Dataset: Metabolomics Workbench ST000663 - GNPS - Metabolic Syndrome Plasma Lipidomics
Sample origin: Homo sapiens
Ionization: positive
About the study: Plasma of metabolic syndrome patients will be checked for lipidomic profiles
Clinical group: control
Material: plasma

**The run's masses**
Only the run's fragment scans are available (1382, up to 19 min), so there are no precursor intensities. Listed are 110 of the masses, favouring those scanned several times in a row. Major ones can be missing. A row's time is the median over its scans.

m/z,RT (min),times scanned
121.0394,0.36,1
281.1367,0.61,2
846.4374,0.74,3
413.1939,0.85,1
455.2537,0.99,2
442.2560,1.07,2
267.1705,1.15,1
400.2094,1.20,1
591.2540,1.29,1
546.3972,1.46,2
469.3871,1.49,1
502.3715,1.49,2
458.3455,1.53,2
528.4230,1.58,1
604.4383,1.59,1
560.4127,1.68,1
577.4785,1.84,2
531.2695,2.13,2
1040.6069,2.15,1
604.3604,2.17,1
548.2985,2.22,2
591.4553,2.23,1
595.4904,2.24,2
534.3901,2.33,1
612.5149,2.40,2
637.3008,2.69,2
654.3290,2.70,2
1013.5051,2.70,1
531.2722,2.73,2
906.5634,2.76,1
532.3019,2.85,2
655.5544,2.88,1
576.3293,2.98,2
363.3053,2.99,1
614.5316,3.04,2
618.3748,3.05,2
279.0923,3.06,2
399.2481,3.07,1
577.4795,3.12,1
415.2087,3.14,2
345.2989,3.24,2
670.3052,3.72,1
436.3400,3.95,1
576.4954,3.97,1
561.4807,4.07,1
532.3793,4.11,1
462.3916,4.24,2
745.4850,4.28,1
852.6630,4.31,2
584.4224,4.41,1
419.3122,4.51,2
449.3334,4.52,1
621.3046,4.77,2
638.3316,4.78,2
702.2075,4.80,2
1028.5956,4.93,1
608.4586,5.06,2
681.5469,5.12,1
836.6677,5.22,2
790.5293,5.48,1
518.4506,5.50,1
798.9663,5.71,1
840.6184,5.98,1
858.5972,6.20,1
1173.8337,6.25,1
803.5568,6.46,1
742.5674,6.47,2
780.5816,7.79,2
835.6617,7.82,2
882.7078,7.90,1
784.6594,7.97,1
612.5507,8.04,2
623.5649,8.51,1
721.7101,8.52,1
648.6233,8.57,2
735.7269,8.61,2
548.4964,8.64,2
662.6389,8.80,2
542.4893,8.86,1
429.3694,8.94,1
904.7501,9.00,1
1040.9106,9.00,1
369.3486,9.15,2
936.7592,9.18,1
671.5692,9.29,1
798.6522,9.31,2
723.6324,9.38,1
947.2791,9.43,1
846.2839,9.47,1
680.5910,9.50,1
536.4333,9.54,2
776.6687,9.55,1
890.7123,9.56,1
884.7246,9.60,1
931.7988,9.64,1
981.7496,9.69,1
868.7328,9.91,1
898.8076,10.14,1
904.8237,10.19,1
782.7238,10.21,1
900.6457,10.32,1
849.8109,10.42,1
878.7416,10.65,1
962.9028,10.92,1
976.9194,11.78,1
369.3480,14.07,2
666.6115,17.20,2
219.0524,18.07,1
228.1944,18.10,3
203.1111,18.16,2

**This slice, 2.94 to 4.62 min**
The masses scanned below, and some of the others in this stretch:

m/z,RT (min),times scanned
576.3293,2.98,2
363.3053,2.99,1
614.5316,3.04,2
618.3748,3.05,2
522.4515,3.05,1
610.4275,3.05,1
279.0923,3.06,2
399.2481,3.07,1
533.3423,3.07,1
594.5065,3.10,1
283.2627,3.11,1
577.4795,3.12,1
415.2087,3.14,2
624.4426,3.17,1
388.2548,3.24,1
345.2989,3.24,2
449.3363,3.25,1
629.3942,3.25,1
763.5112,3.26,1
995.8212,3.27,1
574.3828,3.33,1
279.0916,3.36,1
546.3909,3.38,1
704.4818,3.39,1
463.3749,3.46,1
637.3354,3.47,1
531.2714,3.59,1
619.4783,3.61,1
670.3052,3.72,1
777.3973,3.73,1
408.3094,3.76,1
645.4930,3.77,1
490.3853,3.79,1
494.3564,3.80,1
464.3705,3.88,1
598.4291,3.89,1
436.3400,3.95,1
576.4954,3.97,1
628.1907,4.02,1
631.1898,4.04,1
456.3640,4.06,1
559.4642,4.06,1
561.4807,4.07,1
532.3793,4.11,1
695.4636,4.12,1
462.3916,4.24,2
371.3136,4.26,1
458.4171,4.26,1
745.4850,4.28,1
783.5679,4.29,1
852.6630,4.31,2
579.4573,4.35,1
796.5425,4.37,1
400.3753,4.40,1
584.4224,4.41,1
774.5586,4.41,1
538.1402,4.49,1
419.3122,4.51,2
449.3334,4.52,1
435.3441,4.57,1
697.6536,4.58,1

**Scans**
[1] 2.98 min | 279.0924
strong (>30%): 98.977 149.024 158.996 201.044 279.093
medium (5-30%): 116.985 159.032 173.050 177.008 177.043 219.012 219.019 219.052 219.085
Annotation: The ion is C18H16OP+. Some main peaks are unassigned, so the spectrum may be mixed.

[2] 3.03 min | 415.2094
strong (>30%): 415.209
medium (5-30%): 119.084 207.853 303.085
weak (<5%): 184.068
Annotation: Tentative composition C24H31O6+. (p = 0.51).
Annotated peaks: 415.209 = C24H31O6+ (precursor); 303.085 = C16H15O6+ loss of C8H16; 119.084 = C9H11+

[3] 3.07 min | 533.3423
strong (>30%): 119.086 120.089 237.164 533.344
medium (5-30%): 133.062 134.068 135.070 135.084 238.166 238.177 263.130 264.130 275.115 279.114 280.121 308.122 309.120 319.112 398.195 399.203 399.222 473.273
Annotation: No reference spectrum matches. No formula scored well. Low-mass fragments fit 119.086 C9H11+.

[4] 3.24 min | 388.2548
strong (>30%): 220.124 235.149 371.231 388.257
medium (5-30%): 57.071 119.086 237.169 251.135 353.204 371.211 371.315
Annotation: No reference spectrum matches. No formula scored well. Precursor loses NH3 to 371.231. Low-mass fragments fit 119.086 C9H11+.

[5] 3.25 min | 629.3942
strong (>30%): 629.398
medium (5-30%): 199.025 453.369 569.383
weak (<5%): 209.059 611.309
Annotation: Tentative composition C35H58NaO8+. This ion alone may not settle the call. (p = 0.66).
Annotated peaks: 629.398 = C35H58NaO8+ (precursor); 453.369 = C29H50NaO2+ loss of C6H8O6; 209.059 = C14H9O2+

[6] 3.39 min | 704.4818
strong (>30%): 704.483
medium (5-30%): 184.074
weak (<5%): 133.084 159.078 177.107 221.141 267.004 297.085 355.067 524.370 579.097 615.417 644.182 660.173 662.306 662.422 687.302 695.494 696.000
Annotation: Likely the lipid PS 31:0 (C37H72NO10P, [M+H-H2O]+). (p = 0.73).
Annotated peaks: 704.483 = C37H71NO9P+ (precursor); 615.417 = C37H60O5P+; 524.370 = C26H55NO7P+ loss of C11H16O2; 267.004 = C11H8O6P+; 184.074 = C5H15NO4P+

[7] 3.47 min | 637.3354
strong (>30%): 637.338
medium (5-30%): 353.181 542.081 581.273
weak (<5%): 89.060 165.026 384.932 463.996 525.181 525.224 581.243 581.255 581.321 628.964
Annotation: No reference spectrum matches. No formula scored well. Precursor loses C4H8 to 581.273. Low-mass fragments fit 89.060 C4H9O2+.

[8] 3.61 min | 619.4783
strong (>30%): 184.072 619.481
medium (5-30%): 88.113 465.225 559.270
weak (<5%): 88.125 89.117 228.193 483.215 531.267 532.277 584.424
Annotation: [M+H]+ of SM 28:1;O2, C33H67N2O6P (rule-based lipid annotation).
Annotated peaks: 619.481 = C33H68N2O6P+ (precursor); 184.072 = C5H15NO4P+; 88.113 = C5H14N+

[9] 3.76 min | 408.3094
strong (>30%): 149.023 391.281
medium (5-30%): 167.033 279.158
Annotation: Ion C24H42NO4+, likely [M+NH4]+ of C24H38O4; structure open. (p = 0.96). Likely class: Benzene and substituted derivatives.
Annotated peaks: 391.281 = C24H39O4+ loss of NH3; 279.158 = C16H23O4+ loss of C8H19N; 167.033 = C8H7O4+; 149.023 = C8H5O3+
Candidates for C24H38O4 [M+NH4]+, with the chance of each: Bis(2-ethylhexyl) terephthalate, CCCCC(CC)COC(=O)c1ccc(C(=O)OCC(CC)CCCC)cc1 (43%); bis(2-ethylhexyl) benzene-1,3-dicarboxylate, CCCCC(CC)COC(=O)c1cccc(C(=O)OCC(CC)CCCC)c1 (5%); none of these (52%)

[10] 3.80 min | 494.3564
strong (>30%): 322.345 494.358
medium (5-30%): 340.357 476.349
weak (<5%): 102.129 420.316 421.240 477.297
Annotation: C25H52NO6P, seen as [M+H]+: LPE O-20:1.
Annotated peaks: 494.358 = C25H53NO6P+ (precursor); 340.357 = C22H46NO+ loss of C3H7O5P; 322.345 = C22H44N+ loss of C3H9O6P

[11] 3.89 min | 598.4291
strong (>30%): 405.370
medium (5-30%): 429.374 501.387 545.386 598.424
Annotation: Ion C33H60NO8+, likely [M+NH4]+ of C33H56O8; structure open. (p = 0.95).
Annotated peaks: 598.424 = C33H60NO8+ (precursor); 545.386 = C33H53O6+ loss of 2 H2O + NH3; 429.374 = C29H49O2+ loss of C4H11NO6; 405.370 = C27H49O2+ loss of C6H11NO6
Candidates for C33H56O8 [M+NH4]+, with the chance of each: CCCCCCCCCCCCCCCCCCCCCc1cc(O)cc(OC2OC(C(=O)O)C(O)C(O)C2O)c1 (in silico) (21%); none of these (79%)

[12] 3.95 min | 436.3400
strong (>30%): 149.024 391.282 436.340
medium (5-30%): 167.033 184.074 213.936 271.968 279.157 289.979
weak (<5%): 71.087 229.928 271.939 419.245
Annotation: Ion C26H46NO4+, likely [M+NH4]+ of C26H42O4; structure open. (p = 0.92). Likely class: Benzene and substituted derivatives.
Annotated peaks: 436.340 = C26H46NO4+ (precursor); 391.282 = C24H39O4+ loss of C2H7N; 279.157 = C16H23O4+ loss of C10H23N; 167.033 = C8H7O4+; 149.024 = C8H5O3+

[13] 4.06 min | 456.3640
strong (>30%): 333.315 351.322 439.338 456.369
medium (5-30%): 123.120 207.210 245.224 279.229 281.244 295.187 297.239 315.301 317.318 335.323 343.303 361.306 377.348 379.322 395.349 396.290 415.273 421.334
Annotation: Ion C26H50NO5+, likely [M+NH4]+ of C26H46O5; structure open. (p = 0.95).
Annotated peaks: 456.369 = C26H50NO5+ (precursor); 439.338 = C26H47O5+ loss of NH3; 395.349 = C25H47O3+ loss of CH3NO2; 379.322 = C24H43O3+ loss of C2H7NO2; 351.322 = C23H43O2+ loss of C3H7NO3; 333.315 = C23H41O+ loss of C3H9NO4; 317.318 = C23H41+ loss of C3H9NO5; 279.229 = C18H31O2+ loss of C8H19NO3; 207.210 = C15H27+
Candidates for C26H46O5 [M+NH4]+, with the chance of each: CCCCCCCCCCCCCCCCCC=C1CC(CO)(COC(C)=O)OC1=O (46%); none of these (54%)

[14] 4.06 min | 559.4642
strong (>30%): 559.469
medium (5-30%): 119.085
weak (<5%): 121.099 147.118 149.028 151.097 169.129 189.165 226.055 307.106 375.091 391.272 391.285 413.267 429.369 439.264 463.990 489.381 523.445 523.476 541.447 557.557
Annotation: Tentative composition C36H63O4+. This scan alone may not settle the call.

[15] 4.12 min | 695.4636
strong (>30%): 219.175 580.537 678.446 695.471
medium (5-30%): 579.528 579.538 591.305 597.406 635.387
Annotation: Tentative composition C40H63N4O6+. (p = 0.67).
Annotated peaks: 695.471 = C40H63N4O6+ (precursor); 678.446 = C40H60N3O6+ loss of NH3; 635.387 = C37H53N3O6+•; 597.406 = C39H53N2O3+; 219.175 = C15H23O+

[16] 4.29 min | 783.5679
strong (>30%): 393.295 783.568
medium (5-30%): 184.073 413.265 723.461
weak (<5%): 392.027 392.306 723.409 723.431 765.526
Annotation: Ion C46H80NaO8+, likely [M+Na]+ of C46H80O8; structure open. (p = 0.80).
Annotated peaks: 783.568 = C46H80NaO8+ (precursor); 393.295 = C22H42NaO4+

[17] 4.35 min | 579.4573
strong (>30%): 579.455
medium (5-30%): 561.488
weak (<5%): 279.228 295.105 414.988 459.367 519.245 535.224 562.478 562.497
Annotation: Tentative composition C33H64NaO6+. This ion alone may not settle the call.

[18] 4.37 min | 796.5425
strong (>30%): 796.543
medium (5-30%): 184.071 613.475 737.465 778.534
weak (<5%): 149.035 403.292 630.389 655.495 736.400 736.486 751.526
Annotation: Tentatively the lipid PC 34:2;O (C42H80NO9P, [M+Na]+). This ion alone may not settle the call. (p = 0.69).
Annotated peaks: 796.543 = C42H80NNaO9P+ (precursor); 778.534 = C42H78NNaO8P+ loss of H2O; 751.526 = C41H77NaO8P+ loss of CH3NO; 736.486 = C39H72NNaO8P+ loss of C3H8O; 655.495 = C41H67O6+; 403.292 = C20H45NaO4P+

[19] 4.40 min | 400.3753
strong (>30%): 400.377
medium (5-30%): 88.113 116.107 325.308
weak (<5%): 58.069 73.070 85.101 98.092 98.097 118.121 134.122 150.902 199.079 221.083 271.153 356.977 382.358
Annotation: Ion C24H50NO3+, likely [M+H]+ of C24H49NO3; structure open. (p = 0.93).
Annotated peaks: 400.377 = C24H50NO3+ (precursor); 325.308 = C21H41O2+ loss of C3H9NO; 116.107 = C6H14NO+; 98.097 = C6H12N+; 88.113 = C5H14N+; 85.101 = C6H13+

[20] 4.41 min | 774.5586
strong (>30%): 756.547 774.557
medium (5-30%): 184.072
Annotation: Elutes with scan 18, and together they fit one molecule, C42H80NO9P, as [M+Na]+ there and [M+H]+ here. Likely the lipid PC 34:2;O (C42H80NO9P, [M+H]+). (p = 0.75).
Annotated peaks: 774.557 = C42H81NO9P+ (precursor); 756.547 = C42H79NO8P+ loss of H2O; 184.072 = C5H15NO4P+

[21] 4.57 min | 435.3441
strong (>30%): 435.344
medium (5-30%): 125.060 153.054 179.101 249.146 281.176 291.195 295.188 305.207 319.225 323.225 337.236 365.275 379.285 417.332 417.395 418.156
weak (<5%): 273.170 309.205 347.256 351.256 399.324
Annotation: The ion is C27H47O4+. (p = 0.91).
Annotated peaks: 435.344 = C27H47O4+ (precursor); 399.324 = C27H43O2+ loss of 2 H2O; 379.285 = C23H39O4+ loss of C4H8; 347.256 = C22H35O3+ loss of C5H12O; 337.236 = C20H33O4+ loss of C7H14; 319.225 = C20H31O3+ loss of C7H16O; 309.205 = C18H29O4+ loss of C9H18; 295.188 = C17H27O4+ loss of C10H20; 291.195 = C18H27O3+ loss of C9H20O; 281.176 = C16H25O4+ loss of C11H22; 249.146 = C15H21O3+ loss of C12H26O; 153.054 = C8H9O3+; 125.060 = C7H9O2+

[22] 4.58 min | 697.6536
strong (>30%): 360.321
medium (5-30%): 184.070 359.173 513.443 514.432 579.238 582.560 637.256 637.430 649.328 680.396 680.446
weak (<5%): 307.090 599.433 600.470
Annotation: The ion is C44H86N2NaO2+. This ion alone may not settle the call. (p = 0.90).
Annotated peaks: 582.560 = C38H73NNaO+ loss of C6H13NO; 360.321 = C22H43NNaO+

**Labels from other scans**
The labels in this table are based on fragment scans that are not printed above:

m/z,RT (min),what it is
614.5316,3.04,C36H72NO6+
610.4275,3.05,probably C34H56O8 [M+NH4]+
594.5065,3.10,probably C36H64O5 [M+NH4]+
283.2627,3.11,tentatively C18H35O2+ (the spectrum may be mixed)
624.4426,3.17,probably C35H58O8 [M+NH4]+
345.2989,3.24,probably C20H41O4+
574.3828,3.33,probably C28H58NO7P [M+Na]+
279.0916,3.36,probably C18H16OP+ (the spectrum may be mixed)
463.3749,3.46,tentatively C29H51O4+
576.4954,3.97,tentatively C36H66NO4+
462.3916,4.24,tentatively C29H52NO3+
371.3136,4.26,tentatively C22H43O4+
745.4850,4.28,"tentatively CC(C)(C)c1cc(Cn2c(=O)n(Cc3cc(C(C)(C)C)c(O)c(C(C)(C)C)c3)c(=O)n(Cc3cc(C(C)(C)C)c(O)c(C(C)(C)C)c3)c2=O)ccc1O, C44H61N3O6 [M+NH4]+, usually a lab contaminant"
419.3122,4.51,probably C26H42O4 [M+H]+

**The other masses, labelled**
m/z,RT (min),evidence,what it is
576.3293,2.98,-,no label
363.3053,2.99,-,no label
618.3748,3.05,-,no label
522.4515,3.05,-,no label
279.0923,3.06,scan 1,probably C18H16OP+ (the spectrum may be mixed)
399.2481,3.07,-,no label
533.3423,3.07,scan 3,no label
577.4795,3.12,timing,probably [M+H]+ of the molecule that gives 594.5065 (C36H64O5)
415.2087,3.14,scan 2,tentatively C24H31O6+
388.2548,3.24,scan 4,no label
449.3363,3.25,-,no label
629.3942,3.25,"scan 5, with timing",probably [M+Na]+ of the molecule that gives 624.4426 (C35H58O8)
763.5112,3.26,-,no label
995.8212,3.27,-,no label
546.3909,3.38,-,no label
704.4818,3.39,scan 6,"likely PS 31:0, C37H72NO10P [M+H-H2O]+"
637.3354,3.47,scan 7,no label
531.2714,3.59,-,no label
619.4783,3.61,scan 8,"SM 28:1;O2, C33H67N2O6P [M+H]+"
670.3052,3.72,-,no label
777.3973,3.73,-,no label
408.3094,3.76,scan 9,probably C24H38O4 [M+NH4]+
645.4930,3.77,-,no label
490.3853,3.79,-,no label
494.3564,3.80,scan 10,"putatively LPE O-20:1, C25H52NO6P [M+H]+"
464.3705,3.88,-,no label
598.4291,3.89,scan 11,probably C33H56O8 [M+NH4]+
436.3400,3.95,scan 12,probably C26H42O4 [M+NH4]+
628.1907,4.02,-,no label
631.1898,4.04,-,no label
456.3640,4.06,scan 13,probably C26H46O5 [M+NH4]+
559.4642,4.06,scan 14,tentatively C36H63O4+
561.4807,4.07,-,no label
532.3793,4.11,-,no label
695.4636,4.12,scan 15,tentatively C40H63N4O6+
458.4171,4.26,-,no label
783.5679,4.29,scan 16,probably C46H80O8 [M+Na]+
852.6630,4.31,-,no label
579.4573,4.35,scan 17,tentatively C33H64NaO6+
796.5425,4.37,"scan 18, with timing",probably [M+Na]+ of the molecule that gives 774.5586 (likely PC 34:2;O)
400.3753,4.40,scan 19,probably C24H49NO3 [M+H]+
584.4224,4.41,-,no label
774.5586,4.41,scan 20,"likely PC 34:2;O, C42H80NO9P [M+H]+"
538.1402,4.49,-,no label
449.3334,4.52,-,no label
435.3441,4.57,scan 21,C27H47O4+
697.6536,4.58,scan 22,probably C44H86N2NaO2+

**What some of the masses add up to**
- At 3.10 min, 2 masses probably come from one molecule, C36H64O5: 594.5065 [M+NH4]+ and 577.4795 [M+H]+.
- At 3.17 min, 2 masses probably come from one molecule, C35H58O8: 624.4426 [M+NH4]+ and 629.3942 [M+Na]+.
- At 4.41 min, 2 masses probably come from one molecule, likely PC 34:2;O (C42H80NO9P): 774.5586 [M+H]+ and 796.5425 [M+Na]+.